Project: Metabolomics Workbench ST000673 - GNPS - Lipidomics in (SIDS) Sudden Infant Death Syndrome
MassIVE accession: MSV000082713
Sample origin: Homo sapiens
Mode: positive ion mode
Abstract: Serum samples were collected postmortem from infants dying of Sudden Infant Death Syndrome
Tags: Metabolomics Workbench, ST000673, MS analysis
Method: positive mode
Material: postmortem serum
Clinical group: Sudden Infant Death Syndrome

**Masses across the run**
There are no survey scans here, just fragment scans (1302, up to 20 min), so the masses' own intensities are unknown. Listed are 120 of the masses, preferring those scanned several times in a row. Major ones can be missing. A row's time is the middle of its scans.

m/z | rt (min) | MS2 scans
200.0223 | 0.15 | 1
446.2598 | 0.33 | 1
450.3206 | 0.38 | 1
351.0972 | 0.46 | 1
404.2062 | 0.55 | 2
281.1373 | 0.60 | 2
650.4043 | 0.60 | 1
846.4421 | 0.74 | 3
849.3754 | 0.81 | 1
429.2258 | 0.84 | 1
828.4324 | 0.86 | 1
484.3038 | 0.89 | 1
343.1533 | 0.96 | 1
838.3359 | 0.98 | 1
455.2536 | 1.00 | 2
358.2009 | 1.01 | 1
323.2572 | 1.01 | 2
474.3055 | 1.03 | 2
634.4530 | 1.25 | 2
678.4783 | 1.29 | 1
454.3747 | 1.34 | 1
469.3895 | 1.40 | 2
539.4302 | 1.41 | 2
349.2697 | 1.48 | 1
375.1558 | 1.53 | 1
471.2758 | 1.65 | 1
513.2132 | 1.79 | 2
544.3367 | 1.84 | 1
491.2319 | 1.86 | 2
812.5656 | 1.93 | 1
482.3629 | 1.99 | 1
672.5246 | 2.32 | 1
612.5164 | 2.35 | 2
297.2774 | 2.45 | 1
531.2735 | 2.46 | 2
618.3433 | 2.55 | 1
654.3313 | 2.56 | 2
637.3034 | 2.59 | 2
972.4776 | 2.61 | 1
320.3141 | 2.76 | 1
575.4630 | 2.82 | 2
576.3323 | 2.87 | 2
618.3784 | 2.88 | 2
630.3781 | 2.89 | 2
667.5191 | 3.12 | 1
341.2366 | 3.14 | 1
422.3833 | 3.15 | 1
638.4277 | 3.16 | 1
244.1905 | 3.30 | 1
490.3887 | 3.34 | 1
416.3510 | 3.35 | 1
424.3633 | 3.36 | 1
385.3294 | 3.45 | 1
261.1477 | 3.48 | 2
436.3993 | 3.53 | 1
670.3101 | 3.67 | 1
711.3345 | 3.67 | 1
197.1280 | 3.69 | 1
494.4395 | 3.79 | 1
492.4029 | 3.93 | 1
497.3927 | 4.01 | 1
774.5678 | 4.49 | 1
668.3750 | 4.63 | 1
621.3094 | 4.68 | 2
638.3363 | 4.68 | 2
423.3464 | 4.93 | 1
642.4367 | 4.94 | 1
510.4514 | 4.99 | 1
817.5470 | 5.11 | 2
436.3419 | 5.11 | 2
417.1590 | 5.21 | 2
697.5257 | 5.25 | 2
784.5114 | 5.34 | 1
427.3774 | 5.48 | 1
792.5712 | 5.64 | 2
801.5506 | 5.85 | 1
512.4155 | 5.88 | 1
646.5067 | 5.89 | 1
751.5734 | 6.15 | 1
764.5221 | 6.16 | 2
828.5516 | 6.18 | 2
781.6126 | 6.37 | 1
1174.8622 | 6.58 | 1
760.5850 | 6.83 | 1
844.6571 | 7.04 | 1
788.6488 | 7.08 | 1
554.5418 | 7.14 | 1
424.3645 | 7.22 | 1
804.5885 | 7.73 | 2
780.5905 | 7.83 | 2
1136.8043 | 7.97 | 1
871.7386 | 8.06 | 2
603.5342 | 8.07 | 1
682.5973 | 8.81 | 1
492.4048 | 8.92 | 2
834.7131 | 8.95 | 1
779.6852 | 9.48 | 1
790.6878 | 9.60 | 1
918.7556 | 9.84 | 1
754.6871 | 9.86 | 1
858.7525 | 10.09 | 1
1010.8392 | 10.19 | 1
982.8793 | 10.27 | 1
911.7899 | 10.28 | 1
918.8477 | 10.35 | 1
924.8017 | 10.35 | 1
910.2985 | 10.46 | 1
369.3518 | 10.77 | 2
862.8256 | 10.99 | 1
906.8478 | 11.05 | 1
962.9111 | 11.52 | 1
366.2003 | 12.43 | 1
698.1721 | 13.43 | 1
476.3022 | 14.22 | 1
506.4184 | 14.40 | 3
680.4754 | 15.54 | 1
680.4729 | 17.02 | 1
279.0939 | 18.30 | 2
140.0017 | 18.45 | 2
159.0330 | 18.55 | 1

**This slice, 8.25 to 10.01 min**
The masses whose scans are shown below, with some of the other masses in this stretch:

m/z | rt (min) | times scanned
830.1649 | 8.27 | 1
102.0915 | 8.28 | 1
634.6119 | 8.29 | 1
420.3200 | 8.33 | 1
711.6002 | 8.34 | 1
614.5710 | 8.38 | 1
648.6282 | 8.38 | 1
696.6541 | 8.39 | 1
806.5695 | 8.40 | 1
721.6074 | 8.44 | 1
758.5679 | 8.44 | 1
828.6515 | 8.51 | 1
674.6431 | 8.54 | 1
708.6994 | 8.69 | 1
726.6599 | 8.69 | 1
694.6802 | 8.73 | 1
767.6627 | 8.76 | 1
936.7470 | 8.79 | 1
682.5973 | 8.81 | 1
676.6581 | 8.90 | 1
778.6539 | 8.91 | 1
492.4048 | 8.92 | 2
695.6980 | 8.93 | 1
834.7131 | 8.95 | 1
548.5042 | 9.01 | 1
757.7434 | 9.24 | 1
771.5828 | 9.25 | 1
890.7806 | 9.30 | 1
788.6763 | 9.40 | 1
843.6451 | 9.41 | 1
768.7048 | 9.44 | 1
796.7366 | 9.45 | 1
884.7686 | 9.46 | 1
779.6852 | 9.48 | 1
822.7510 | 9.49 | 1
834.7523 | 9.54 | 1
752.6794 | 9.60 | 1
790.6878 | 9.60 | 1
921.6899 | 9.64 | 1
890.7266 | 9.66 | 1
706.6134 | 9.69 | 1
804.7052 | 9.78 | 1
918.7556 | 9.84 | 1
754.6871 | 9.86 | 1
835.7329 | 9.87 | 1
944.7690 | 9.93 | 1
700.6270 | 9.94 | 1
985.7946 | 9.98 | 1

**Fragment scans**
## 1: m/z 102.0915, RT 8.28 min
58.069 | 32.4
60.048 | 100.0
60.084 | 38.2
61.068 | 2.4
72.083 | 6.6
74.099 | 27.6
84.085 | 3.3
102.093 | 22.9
Ion formula probably C5H12NO+.

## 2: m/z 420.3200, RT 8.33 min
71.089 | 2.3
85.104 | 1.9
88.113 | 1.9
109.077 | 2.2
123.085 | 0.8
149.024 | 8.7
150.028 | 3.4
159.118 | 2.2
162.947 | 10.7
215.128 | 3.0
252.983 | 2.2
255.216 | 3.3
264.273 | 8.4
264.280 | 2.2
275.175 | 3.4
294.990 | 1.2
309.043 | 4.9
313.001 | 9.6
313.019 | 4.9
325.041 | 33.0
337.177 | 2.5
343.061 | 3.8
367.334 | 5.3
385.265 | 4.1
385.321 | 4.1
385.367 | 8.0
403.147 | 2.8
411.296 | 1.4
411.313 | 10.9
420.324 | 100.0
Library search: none. Formula: undetermined. Fragments with one fitting formula: 109.077 C6H9N2+, 88.113 C5H14N+.

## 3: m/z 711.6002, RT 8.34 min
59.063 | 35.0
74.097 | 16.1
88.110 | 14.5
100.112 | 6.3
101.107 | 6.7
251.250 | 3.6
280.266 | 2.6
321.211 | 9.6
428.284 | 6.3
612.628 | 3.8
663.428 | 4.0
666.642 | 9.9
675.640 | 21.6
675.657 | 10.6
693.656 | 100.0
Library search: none. Formula: undetermined. Fragments with one fitting formula: 101.107 C5H13N2+, 100.112 C6H14N+, 74.097 C4H12N+.

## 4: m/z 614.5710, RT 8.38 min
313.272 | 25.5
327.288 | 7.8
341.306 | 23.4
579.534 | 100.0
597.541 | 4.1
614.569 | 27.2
Fragments are those of a diacylglycerol. Mass fits DG 34:0, C37H72O5, as [M+NH4]+. Sum composition; the individual chains are not resolved.

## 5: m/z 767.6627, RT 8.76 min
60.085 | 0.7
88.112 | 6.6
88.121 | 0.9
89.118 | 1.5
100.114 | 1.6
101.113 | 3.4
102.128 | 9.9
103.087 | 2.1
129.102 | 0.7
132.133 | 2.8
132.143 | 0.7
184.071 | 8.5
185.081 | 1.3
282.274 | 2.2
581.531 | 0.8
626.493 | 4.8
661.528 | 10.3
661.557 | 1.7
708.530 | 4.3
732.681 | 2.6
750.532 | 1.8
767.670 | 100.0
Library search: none. Formula: undetermined. Fragments with one fitting formula: 103.087 C4H11N2O+, 102.128 C6H16N+, 88.112 C5H14N+.

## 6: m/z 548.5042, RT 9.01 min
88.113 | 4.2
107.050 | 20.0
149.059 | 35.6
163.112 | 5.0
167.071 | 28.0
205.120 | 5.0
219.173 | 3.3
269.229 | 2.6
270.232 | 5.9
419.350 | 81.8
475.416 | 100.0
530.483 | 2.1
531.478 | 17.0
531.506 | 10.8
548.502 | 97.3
Fragments: 475.416 C31H55O3+, 419.350 C27H47O3+. Likely Irganox 1076, CCCCCCCCCCCCCCCCCCOC(=O)CCc1cc(C(C)(C)C)c(O)c(C(C)(C)C)c1 or a close isomer (C35H62O3, [M+NH4]+). (p = 0.87). Likely class: Fatty Acyls.
Chance of each structure for C35H62O3 [M+NH4]+: Irganox 1076, CCCCCCCCCCCCCCCCCCOC(=O)CCc1cc(C(C)(C)C)c(O)c(C(C)(C)C)c1, p=0.39; octadecyl 3-(2,3-ditert-butyl-4-hydroxyphenyl)propanoate, CCCCCCCCCCCCCCCCCCOC(=O)CCc1ccc(O)c(C(C)(C)C)c1C(C)(C)C, p=0.03; other, p=0.58

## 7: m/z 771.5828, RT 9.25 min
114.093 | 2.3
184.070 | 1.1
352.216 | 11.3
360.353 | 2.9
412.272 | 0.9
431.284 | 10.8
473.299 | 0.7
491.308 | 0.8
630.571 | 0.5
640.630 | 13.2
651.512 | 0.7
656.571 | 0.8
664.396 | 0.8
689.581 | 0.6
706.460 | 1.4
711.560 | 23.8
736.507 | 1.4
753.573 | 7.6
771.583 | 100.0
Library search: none. Formula: undetermined. Losses from the precursor: H2O to 753.573, C2H4O2 to 711.560.

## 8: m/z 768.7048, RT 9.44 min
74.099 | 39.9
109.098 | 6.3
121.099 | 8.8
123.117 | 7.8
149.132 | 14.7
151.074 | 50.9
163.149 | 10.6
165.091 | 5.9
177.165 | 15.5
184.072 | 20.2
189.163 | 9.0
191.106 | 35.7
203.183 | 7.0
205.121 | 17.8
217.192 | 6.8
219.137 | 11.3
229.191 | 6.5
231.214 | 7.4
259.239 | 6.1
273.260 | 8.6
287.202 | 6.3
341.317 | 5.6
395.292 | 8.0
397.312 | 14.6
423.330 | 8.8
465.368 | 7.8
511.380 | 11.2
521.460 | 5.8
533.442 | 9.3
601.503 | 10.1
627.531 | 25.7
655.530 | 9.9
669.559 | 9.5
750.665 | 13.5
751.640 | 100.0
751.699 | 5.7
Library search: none. Formula: undetermined. Fragments with one fitting formula: 163.149 C12H19+, 149.132 C11H17+, 123.117 C9H15+.

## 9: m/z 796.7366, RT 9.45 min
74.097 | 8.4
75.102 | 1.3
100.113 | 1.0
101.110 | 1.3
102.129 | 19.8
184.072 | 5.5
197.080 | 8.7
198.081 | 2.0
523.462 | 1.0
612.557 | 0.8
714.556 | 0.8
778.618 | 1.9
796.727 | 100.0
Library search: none. Formula: undetermined. Fragments with one fitting formula: 102.129 C6H16N+, 74.097 C4H12N+.

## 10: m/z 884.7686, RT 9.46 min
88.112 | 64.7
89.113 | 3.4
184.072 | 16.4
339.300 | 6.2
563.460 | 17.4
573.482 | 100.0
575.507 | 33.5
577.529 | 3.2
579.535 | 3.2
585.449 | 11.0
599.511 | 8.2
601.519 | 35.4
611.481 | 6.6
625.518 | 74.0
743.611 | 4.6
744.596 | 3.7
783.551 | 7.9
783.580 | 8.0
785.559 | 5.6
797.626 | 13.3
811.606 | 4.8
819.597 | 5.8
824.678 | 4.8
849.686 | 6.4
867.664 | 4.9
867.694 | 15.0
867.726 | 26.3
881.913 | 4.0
Ion formula C56H102NO6+; adduct and structure open. This scan alone may not settle the call. (p = 0.97)

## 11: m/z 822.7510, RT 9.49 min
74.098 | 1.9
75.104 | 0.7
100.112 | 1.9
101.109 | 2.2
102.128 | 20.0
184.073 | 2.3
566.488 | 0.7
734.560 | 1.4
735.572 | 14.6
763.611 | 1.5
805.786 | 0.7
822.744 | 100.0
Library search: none. Formula: undetermined. Fragments with one fitting formula: 102.128 C6H16N+, 100.112 C6H14N+.

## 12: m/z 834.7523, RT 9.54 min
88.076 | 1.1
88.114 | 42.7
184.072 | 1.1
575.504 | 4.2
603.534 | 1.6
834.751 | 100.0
Ion formula probably C52H100NO6+. This scan alone may not settle the call.

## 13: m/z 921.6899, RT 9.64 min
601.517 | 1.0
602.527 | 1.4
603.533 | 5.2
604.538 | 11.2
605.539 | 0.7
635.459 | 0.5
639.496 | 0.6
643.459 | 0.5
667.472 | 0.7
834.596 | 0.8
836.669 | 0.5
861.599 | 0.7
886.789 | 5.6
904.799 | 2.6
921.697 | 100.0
Ion formula probably C59H94NaO6+.

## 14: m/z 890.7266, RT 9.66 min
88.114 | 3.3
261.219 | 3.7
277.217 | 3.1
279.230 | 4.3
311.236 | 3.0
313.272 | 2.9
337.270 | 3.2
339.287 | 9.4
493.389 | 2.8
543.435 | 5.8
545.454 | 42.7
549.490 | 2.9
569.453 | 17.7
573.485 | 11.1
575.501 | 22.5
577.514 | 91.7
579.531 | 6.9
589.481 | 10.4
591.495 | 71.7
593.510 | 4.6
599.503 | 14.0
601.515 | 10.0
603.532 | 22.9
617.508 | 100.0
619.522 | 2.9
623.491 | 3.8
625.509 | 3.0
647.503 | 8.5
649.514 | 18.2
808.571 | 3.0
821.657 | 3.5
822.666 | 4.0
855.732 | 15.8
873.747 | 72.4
Ion formula C57H96NO6+; adduct and structure open. This scan alone may not settle the call.

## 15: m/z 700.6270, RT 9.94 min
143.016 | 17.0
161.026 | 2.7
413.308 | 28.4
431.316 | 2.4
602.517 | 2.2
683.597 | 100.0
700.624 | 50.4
Assigned product ions: 683.597 C42H83O4S+, 143.016 C6H7O2S+. Tentatively octadecyl 3-(3-octadecoxy-3-oxopropyl)sulfanylpropanoate, CCCCCCCCCCCCCCCCCCOC(=O)CCSCCC(=O)OCCCCCCCCCCCCCCCCCC or a related isomer (C42H82O4S, [M+NH4]+). (p = 0.52)

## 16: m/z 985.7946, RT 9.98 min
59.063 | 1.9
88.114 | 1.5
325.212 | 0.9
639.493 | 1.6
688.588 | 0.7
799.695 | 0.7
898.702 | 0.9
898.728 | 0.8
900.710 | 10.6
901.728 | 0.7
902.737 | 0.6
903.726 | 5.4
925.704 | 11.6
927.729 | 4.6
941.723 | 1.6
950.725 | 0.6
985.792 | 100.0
Ion formula C63H105N2O6+; adduct and structure open. Another ion of the same compound would help confirm this. (p = 0.96)

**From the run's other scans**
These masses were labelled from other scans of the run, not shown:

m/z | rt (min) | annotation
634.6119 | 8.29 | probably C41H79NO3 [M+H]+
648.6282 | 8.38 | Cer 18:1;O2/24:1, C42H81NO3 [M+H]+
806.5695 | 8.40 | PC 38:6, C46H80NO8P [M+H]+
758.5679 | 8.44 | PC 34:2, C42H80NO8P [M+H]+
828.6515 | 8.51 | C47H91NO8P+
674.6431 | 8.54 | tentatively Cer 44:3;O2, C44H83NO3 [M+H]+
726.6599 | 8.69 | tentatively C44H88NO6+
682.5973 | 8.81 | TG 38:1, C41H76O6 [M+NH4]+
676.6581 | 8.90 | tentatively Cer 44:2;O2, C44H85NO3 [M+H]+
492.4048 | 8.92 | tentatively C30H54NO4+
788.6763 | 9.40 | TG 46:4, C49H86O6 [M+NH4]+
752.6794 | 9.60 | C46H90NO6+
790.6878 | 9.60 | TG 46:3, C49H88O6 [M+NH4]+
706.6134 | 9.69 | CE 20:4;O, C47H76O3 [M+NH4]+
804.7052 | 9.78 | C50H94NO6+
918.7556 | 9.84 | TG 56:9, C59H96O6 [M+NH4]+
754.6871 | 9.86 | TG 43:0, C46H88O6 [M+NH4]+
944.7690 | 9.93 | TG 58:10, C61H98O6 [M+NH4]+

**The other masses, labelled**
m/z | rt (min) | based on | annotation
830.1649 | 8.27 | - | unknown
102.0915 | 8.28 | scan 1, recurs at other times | tentatively C5H12NO+ (perhaps background, or a peak's tail)
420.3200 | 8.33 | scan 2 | unknown
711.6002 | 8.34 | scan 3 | unknown
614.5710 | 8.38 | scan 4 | DG 34:0, C37H72O5 [M+NH4]+
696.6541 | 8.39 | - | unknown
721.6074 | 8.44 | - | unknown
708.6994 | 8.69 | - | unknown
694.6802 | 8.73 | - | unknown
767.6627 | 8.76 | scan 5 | unknown
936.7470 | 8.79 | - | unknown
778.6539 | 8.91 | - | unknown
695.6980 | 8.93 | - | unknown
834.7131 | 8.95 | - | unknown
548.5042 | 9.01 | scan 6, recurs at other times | likely Irganox 1076 or an isomer, C35H62O3 [M+NH4]+, usually a lab contaminant (perhaps background, or a peak's tail)
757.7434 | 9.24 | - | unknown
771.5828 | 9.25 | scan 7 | unknown
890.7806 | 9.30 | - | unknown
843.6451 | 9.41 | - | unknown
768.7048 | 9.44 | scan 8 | unknown
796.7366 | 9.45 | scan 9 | unknown
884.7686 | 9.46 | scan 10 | probably C56H102NO6+
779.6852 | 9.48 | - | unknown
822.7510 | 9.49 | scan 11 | unknown
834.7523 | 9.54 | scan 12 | tentatively C52H100NO6+
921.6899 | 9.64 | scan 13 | tentatively C59H94NaO6+
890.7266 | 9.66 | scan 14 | probably C57H96NO6+
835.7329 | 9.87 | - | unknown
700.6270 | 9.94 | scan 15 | tentatively octadecyl 3-(3-octadecoxy-3-oxopropyl)sulfanylpropanoate or an isomer, C42H82O4S [M+NH4]+, usually a lab contaminant
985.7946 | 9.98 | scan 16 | probably C63H105N2O6+